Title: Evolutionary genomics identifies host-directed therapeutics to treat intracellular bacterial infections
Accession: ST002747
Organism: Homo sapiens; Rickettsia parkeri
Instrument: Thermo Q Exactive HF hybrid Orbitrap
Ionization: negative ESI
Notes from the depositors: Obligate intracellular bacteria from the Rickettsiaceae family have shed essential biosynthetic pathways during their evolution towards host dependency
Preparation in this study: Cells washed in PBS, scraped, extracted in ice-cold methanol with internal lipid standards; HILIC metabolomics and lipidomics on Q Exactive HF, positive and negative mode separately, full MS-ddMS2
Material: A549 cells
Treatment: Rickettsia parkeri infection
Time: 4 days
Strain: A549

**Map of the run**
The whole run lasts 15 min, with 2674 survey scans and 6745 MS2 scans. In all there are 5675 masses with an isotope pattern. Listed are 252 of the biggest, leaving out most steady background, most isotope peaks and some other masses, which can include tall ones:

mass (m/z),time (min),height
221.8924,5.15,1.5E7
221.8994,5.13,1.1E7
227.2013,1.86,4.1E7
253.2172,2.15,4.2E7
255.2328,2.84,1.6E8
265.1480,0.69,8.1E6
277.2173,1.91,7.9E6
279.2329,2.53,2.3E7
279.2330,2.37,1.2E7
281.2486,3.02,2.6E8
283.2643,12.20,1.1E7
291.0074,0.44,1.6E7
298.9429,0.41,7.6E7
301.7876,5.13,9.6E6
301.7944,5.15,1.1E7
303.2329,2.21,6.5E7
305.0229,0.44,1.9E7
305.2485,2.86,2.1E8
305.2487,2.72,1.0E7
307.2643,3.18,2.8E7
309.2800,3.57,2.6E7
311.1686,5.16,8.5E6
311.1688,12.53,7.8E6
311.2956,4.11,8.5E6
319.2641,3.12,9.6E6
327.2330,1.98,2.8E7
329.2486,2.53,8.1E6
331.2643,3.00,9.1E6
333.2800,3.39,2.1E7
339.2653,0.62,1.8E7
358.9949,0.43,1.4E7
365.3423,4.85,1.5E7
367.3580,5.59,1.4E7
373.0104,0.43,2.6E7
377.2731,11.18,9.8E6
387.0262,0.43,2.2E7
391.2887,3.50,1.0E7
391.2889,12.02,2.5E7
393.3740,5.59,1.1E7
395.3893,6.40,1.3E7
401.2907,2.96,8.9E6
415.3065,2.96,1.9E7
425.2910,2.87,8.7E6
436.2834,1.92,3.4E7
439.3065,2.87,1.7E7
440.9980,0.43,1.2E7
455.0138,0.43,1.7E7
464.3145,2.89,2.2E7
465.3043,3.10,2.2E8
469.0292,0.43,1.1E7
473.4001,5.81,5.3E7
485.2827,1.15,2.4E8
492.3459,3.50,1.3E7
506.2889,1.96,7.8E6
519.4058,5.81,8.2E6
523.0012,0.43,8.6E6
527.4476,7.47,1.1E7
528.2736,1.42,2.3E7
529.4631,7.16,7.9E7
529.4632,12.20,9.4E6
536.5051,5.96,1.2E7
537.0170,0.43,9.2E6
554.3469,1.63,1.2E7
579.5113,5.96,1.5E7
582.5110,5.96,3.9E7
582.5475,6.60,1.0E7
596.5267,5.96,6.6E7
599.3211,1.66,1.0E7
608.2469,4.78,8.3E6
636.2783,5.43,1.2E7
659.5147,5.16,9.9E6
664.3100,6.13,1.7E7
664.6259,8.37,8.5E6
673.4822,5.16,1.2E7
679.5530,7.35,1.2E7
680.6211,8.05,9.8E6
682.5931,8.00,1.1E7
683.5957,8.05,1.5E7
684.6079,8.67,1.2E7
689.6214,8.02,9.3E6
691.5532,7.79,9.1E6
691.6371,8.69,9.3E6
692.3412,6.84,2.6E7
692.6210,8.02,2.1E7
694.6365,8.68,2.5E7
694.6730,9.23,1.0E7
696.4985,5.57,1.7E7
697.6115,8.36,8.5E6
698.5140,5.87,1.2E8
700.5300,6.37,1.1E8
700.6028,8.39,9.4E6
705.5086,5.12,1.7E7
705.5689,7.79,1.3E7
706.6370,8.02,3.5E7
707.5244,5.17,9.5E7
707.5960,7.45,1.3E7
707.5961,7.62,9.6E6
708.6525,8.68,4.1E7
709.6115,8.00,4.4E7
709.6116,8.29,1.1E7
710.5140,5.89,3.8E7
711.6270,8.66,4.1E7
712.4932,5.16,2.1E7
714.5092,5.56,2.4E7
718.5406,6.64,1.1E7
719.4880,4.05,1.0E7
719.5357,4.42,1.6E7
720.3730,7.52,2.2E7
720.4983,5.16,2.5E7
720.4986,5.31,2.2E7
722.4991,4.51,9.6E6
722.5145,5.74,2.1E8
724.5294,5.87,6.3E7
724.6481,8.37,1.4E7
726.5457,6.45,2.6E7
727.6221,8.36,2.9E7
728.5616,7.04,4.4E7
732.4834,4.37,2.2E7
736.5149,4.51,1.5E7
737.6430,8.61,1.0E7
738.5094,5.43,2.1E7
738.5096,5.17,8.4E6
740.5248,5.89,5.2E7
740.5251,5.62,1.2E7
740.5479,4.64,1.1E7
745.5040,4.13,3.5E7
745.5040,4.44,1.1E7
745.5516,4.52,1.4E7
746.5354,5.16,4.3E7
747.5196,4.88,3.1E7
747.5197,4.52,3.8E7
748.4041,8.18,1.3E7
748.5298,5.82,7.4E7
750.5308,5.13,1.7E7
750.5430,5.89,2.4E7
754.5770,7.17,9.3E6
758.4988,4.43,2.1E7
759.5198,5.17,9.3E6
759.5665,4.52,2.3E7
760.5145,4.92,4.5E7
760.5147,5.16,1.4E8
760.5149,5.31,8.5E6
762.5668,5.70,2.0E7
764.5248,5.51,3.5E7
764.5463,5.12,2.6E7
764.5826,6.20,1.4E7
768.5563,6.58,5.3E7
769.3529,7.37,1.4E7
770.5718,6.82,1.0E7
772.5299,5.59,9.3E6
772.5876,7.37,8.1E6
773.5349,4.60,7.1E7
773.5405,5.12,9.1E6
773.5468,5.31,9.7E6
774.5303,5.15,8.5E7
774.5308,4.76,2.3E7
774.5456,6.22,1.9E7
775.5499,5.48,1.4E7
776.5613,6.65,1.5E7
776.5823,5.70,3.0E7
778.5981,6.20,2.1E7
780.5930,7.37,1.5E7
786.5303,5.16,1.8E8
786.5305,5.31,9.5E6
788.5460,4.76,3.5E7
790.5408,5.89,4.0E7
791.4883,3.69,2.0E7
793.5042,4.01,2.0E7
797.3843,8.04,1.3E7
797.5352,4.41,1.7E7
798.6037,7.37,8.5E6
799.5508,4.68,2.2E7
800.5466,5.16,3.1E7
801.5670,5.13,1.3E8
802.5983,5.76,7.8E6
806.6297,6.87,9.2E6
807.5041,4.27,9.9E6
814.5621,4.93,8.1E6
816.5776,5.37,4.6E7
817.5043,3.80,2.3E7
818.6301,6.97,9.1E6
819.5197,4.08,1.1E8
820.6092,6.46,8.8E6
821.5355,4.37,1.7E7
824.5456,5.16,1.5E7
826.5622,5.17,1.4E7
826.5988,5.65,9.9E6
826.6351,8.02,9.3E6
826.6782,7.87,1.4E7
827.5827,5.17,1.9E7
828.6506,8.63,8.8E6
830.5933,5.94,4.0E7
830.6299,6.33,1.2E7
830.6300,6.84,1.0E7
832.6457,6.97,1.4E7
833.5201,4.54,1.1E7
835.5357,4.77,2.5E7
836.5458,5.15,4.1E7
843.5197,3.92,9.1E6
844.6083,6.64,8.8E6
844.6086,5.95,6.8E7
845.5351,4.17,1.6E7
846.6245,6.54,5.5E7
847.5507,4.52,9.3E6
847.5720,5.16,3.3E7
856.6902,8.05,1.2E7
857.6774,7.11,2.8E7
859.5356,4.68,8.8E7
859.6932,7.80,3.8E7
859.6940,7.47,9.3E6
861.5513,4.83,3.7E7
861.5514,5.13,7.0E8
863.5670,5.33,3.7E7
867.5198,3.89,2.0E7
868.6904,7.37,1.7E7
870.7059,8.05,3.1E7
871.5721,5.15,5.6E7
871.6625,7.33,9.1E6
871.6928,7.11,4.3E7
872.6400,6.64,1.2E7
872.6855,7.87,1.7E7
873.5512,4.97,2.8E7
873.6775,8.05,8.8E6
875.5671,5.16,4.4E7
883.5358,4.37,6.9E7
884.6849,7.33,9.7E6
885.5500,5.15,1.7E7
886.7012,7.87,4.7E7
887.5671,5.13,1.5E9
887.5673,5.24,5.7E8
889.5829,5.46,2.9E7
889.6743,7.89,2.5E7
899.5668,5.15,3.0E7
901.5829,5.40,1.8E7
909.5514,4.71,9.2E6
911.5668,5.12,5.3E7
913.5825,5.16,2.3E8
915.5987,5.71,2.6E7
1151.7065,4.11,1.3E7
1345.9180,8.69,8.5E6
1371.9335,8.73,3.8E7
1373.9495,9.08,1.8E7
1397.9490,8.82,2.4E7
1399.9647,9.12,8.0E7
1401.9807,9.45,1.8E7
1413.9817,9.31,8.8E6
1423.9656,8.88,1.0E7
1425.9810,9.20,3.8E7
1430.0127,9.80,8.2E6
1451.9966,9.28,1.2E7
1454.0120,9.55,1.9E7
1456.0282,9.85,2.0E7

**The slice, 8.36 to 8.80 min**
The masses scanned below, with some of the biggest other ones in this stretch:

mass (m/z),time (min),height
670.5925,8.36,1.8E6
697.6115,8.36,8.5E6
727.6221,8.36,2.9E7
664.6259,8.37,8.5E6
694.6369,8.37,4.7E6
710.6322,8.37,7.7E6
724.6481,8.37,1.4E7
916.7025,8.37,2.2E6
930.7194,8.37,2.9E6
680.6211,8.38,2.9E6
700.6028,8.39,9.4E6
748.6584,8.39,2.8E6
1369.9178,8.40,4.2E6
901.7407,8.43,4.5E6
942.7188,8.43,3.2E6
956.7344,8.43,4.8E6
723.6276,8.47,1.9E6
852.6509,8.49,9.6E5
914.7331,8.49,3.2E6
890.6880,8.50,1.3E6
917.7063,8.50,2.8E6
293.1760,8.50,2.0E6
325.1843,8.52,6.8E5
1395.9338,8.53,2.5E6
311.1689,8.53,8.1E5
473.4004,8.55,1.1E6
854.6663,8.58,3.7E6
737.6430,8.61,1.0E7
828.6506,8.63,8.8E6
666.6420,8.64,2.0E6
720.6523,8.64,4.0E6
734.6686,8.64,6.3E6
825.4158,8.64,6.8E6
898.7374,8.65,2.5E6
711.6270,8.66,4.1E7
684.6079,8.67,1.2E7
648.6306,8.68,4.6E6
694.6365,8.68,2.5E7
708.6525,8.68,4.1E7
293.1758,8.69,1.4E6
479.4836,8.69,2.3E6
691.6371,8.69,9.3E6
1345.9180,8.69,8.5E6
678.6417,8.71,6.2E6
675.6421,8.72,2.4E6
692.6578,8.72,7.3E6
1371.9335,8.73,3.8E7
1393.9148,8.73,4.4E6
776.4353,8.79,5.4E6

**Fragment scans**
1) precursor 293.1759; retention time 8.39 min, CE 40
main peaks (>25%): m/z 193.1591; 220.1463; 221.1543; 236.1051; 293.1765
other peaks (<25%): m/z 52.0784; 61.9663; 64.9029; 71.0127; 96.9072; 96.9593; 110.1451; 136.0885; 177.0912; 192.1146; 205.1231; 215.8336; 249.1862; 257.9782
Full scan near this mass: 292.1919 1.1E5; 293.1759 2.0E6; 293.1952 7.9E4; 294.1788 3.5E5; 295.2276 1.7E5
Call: Precursor ion composition C17H25O4-; no structure assigned.
Assigned peaks:
136.0885 = C9H12O-•
177.0912 = C11H13O2- (C6H12O2 lost)
192.1146 = C12H16O2-•
193.1591 = C13H21O- (C4H4O3 lost)
205.1231 = C13H17O2- (C4H8O2 lost)
220.1463 = C14H20O2-•
221.1543 = C14H21O2- (C3H4O2 lost)
236.1051 = C13H16O4-•
249.1862 = C16H25O2- (CO2 lost)
293.1765 = C17H25O4- precursor

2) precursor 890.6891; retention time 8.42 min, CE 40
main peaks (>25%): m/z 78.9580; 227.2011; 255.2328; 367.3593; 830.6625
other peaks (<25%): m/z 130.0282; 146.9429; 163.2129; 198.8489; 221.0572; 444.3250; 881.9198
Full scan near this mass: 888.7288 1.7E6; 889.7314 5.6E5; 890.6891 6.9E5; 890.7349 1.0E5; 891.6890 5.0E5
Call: Fragments are those of a phosphatidylcholine. Mass fits PC 16:0_24:0, C48H96NO8P, as [M+HCOO]-. The spectrum gives chain length, not branching or attachment site.
Assigned peaks:
78.9580 = O3P-
130.0282 = CH9NO4P-
227.2011 = C14H27O2-
255.2328 = C16H31O2-
444.3250 = C24H47NO4P-
830.6625 = C47H93NO8P- (C2H4O2 lost)

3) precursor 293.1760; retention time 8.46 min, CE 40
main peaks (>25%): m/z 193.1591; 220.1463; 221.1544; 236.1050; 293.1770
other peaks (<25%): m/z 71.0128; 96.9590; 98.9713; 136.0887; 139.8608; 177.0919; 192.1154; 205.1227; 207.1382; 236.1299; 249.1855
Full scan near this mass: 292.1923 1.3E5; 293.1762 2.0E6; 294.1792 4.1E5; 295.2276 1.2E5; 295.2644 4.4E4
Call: Precursor ion composition C17H25O4-; no structure assigned.
Assigned peaks:
71.0128 = C3H3O2-
136.0887 = C9H12O-•
177.0919 = C11H13O2- (C6H12O2 lost)
192.1154 = C12H16O2-•
193.1591 = C13H21O- (C4H4O3 lost)
205.1227 = C13H17O2- (C4H8O2 lost)
220.1463 = C14H20O2-•
221.1544 = C14H21O2- (C3H4O2 lost)
236.1050 = C13H16O4-•
249.1855 = C16H25O2- (CO2 lost)
293.1770 = C17H25O4- precursor

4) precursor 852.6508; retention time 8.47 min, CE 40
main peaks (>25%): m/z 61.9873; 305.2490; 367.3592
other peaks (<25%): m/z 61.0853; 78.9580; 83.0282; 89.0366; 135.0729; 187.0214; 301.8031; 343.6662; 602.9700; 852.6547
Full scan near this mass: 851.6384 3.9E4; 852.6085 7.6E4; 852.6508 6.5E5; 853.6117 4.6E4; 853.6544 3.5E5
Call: The ion is C49H91NO8P-. A better scan would help confirm this.

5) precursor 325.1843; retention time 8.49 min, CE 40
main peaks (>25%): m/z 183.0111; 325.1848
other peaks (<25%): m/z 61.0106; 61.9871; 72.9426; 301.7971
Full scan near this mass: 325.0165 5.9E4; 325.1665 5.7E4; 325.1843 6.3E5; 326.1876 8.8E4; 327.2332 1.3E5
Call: The ion is C18H29O3S-.
Assigned peaks:
183.0111 = C8H7O3S- (C10H22 lost)
325.1848 = C18H29O3S- precursor

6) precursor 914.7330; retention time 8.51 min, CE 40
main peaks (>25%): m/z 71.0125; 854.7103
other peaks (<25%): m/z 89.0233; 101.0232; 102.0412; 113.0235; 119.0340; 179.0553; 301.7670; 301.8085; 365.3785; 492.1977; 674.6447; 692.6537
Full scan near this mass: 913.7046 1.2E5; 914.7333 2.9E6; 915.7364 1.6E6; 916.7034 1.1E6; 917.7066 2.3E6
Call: C52H100NO11-; most likely C50H97NO9 as [M+CH3COO]-. No structure assigned. Likely class: Sphingolipids.
Assigned peaks:
113.0235 = C5H5O3-
119.0340 = C4H7O4-
179.0553 = C6H11O6-
365.3785 = C25H49O-
674.6447 = C44H84NO3-
692.6537 = C44H86NO4-
854.7103 = C50H96NO9- (C2H4O2 lost)

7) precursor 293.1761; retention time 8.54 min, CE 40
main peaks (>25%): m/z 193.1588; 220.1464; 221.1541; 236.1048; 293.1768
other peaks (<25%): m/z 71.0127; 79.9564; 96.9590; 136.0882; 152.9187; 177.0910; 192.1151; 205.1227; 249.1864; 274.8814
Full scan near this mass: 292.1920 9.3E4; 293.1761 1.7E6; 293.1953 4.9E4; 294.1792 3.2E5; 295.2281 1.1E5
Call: Level 4: C17H25O4-.
Assigned peaks:
177.0910 = C11H13O2- (C6H12O2 lost)
192.1151 = C12H16O2-•
193.1588 = C13H21O- (C4H4O3 lost)
205.1227 = C13H17O2- (C4H8O2 lost)
220.1464 = C14H20O2-•
221.1541 = C14H21O2- (C3H4O2 lost)
236.1048 = C13H16O4-•
249.1864 = C16H25O2- (CO2 lost)
293.1768 = C17H25O4- precursor

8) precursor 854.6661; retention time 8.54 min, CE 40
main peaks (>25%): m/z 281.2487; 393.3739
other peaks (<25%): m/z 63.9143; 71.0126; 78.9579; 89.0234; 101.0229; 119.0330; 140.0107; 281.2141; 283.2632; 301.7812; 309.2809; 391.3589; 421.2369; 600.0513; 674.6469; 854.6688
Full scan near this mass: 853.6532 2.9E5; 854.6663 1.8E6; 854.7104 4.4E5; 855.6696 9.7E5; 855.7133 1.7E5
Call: phosphatidylethanolamine; PE 18:1_26:1; C49H94NO8P; [M-H]-.
Assigned peaks:
89.0234 = C3H5O3-
281.2487 = C18H33O2-
283.2632 = C18H35O2-
391.3589 = C26H47O2-
393.3739 = C26H49O2-
674.6469 = C44H84NO3- (C5H9O5P lost)
854.6688 = C49H93NO8P- precursor

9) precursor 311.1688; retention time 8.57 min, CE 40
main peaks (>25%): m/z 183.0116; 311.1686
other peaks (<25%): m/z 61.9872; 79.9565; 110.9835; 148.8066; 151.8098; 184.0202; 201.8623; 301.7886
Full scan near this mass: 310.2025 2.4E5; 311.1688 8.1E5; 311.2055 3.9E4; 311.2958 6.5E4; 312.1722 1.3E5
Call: C17H27O3S-; most likely C17H28O3S as [M-H]-. No structure assigned. Likely class: Benzene and substituted derivatives.
Structure candidates for C17H28O3S [M-H]-, most likely first:
4-undecan-3-ylbenzenesulfonic acid, CCCCCCCCC(CC)c1ccc(S(=O)(=O)O)cc1: 0.13
4-undecan-6-ylbenzenesulfonic acid, CCCCCC(CCCCC)c1ccc(S(=O)(=O)O)cc1: 0.11
C11-LAS, CCCCCCC(CCCC)c1ccc(S(=O)(=O)O)cc1: 0.07
4-undecan-2-ylbenzenesulfonic acid, CCCCCCCCCC(C)c1ccc(S(=O)(=O)O)cc1: 0.07
not listed: 0.62
Assigned peaks:
183.0116 = C8H7O3S- (C9H20 lost)
311.1686 = C17H27O3S- precursor

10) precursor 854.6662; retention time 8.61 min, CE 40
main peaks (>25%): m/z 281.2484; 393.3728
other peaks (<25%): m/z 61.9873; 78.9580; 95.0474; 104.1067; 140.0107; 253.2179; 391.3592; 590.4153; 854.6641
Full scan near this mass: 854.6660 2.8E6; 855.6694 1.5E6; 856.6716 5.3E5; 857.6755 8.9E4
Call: PE 18:1_26:1, C49H94NO8P, [M-H]-; phosphatidylethanolamine by its class-specific fragments.
Assigned peaks:
281.2484 = C18H33O2-
393.3728 = C26H49O2-
854.6641 = C49H93NO8P- precursor

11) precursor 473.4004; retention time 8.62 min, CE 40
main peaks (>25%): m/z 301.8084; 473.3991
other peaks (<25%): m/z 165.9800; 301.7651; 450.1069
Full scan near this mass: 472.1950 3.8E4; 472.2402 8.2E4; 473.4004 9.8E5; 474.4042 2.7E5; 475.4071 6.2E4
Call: Tentative composition C31H53O3-. A better scan would help confirm this.

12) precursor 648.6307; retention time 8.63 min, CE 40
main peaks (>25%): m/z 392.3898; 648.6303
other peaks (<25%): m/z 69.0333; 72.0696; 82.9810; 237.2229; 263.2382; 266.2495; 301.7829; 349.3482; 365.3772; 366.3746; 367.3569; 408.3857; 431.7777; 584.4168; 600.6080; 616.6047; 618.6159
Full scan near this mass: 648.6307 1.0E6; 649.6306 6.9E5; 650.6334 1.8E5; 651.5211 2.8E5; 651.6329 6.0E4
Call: A weak lead: Cer 42:1;O2, C42H83NO3, [M-H]-.
Assigned peaks:
237.2229 = C16H29O-
263.2382 = C18H31O-
266.2495 = C17H32NO-
349.3482 = C24H45O-
366.3746 = C24H48NO-
367.3569 = C24H47O2-
392.3898 = C26H50NO-
600.6080 = C41H78NO- (CH4O2 lost)
616.6047 = C41H78NO2- (CH4O lost)
648.6303 = C42H82NO3- precursor

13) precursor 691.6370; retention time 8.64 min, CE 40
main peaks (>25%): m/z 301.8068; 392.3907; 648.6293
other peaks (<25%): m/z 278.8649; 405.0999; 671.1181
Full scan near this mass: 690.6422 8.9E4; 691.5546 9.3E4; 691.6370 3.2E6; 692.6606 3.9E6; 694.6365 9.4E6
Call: Likely inorganic or metal-containing ion.

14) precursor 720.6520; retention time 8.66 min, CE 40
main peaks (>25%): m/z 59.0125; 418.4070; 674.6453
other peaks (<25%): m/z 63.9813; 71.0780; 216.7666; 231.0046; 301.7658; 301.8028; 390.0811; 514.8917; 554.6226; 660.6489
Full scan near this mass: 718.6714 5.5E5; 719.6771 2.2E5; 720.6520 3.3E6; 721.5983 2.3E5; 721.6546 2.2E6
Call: Tentative composition C45H86NO5-. A better scan would help confirm this.

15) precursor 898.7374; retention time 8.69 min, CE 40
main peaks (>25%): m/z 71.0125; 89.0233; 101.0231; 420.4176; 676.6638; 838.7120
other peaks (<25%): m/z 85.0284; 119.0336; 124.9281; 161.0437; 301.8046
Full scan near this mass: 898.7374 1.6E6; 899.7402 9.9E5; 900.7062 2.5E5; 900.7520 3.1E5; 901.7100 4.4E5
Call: C52H100NO10-; most likely C50H97NO8 as [M+CH3COO]-. No structure assigned.

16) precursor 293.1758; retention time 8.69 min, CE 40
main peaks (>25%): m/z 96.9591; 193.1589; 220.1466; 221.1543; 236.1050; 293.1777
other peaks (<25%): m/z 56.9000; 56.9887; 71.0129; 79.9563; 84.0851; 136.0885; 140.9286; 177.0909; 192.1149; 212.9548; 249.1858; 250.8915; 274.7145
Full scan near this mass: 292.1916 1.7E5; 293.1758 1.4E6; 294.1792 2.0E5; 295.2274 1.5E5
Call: Mass differences fit CO2 to 249.1858. Ranked ion formulas (unconfirmed): C17H25O4-, score 0.65. If C17H25O4-: assigned ions: 249.1858 C16H25O2-, 221.1543 C14H21O2-, 193.1589 C13H21O-, 177.0909 C11H13O2-, 71.0129 C3H3O2-. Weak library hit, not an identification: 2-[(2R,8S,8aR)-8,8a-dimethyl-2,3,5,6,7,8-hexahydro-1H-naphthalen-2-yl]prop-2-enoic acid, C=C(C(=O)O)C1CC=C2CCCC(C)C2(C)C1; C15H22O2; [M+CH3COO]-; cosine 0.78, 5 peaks.

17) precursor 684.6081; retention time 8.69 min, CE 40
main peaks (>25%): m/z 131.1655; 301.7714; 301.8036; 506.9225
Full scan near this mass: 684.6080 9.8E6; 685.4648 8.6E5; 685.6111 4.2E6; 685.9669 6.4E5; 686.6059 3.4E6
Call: Elutes with scan 12, and together they fit one molecule, C42H83NO3, as [M-H]- there and [M+Cl]- here. From this scan alone: Likely inorganic or metal-containing ion.

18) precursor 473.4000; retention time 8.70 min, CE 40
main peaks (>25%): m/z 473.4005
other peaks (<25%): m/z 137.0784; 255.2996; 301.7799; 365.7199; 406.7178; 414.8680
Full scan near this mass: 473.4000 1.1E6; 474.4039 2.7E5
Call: Tentative composition C31H53O3-. A better scan would help confirm this.

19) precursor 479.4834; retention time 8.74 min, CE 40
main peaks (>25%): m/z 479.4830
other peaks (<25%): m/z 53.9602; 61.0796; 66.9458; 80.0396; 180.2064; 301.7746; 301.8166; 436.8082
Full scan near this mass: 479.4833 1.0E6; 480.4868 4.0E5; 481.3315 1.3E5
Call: Tentative composition C32H63O2-. A better scan would help confirm this.

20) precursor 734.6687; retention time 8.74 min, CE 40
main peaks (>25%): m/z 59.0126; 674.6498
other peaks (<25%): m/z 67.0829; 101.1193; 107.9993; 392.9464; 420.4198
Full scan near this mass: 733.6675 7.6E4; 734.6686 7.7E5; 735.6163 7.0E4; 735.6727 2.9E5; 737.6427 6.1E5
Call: Tentative composition C46H88NO5-. A better scan would help confirm this.

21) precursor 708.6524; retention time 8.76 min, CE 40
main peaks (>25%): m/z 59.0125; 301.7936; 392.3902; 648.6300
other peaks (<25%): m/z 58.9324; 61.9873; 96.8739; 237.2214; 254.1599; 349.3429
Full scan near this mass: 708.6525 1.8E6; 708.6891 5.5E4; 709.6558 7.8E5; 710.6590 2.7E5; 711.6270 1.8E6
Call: Appears at about the same time as scan 12, and together they fit one molecule, C42H83NO3, as [M-H]- there and [M+CH3COO]- here. That would make the ion C44H86NO5-.

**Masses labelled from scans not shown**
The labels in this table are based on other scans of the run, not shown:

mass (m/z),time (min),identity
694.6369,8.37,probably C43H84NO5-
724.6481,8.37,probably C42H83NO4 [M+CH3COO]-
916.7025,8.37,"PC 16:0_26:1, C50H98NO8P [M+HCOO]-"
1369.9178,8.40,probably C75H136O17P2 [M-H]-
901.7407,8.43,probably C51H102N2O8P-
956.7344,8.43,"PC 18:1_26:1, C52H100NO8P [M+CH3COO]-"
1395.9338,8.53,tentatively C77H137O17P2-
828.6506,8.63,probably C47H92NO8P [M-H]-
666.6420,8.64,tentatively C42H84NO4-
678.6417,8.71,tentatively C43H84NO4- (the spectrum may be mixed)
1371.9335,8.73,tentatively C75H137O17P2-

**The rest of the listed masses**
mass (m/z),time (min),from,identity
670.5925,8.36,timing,probably [M+Cl]- of the molecule that gives 694.6369 (C41H81NO3)
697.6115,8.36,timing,probably [M+NO3]- of the molecule that gives 694.6369 (C41H81NO3)
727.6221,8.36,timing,probably [M+NO3]- of the molecule that gives 724.6481 (C42H83NO4)
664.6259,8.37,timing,probably [M-H]- of the molecule that gives 724.6481 (C42H83NO4)
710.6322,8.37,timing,probably [M+HCOO]- of the molecule that gives 724.6481 (C42H83NO4)
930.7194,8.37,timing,probably [M+CH3COO]- of the molecule that gives 916.7025 (PC 16:0_26:1)
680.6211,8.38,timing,probably [M+HCOO]- of the molecule that gives 694.6369 (C41H81NO3)
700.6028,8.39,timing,probably [M+Cl]- of the molecule that gives 724.6481 (C42H83NO4)
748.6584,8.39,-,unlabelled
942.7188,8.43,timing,probably [M+HCOO]- of the molecule that gives 956.7344 (PC 18:1_26:1)
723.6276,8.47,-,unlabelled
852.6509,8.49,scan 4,probably C49H91NO8P-
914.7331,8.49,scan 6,probably C50H97NO9 [M+CH3COO]-
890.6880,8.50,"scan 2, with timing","PC 16:0_24:0, C48H96NO8P [M+HCOO]-, though it may just be [M+Cl]- of the molecule that gives 914.7331 (C50H97NO9)"
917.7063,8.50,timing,probably [M+NO3]- of the molecule that gives 914.7331 (C50H97NO9)
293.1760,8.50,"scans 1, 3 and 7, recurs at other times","C17H25O4- (perhaps background, or a peak's tail)"
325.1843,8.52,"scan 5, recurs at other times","C18H29O3S- (perhaps background, or a peak's tail)"
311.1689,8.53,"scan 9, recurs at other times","probably C17H28O3S [M-H]- (perhaps background, or a peak's tail)"
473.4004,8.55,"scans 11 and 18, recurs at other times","tentatively C31H53O3- (perhaps background, or a peak's tail)"
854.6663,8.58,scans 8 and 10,"PE 18:1_26:1, C49H94NO8P [M-H]-"
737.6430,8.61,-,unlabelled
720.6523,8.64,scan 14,tentatively C45H86NO5-
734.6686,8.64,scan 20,tentatively C46H88NO5-
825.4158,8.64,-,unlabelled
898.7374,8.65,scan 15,probably C50H97NO8 [M+CH3COO]-
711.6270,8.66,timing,probably [M+NO3]- of the molecule that gives 648.6306 (tentatively Cer 42:1;O2)
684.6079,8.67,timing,probably [M+Cl]- of the molecule that gives 648.6306 (tentatively Cer 42:1;O2)
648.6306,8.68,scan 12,"tentatively Cer 42:1;O2, C42H83NO3 [M-H]-"
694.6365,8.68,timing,probably [M+HCOO]- of the molecule that gives 648.6306 (tentatively Cer 42:1;O2)
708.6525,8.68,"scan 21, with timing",probably [M+CH3COO]- of the molecule that gives 648.6306 (tentatively Cer 42:1;O2)
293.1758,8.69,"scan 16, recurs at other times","unlabelled (perhaps background, or a peak's tail)"
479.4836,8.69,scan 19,tentatively C32H63O2-
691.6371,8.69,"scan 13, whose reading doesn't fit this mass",unlabelled
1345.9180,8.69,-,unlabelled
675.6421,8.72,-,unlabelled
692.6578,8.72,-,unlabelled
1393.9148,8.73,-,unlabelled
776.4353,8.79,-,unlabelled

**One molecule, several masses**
- At 8.37 min, 2 masses probably come from one molecule, PC 16:0_26:1 (C50H98NO8P): 916.7025 [M+HCOO]- and 930.7194 [M+CH3COO]-.
- At 8.37 min, 5 masses probably come from one molecule, C42H83NO4: 724.6481 [M+CH3COO]-, 664.6259 [M-H]-, 710.6322 [M+HCOO]-, 700.6028 [M+Cl]- and 727.6221 [M+NO3]-.
- At 8.37 min, 4 masses probably come from one molecule, C41H81NO3: 694.6369 [M+CH3COO]-, 680.6211 [M+HCOO]-, 670.5925 [M+Cl]- and 697.6115 [M+NO3]-.
- At 8.43 min, 2 masses probably come from one molecule, PC 18:1_26:1 (C52H100NO8P): 956.7344 [M+CH3COO]- and 942.7188 [M+HCOO]-.
- At 8.49 min, 2 masses probably come from one molecule, C50H97NO9: 914.7331 [M+CH3COO]- and 917.7063 [M+NO3]-.
- At 8.68 min, 5 masses probably come from one molecule, tentatively Cer 42:1;O2 (C42H83NO3): 648.6306 [M-H]-, 694.6365 [M+HCOO]-, 708.6525 [M+CH3COO]-, 684.6079 [M+Cl]- and 711.6270 [M+NO3]-.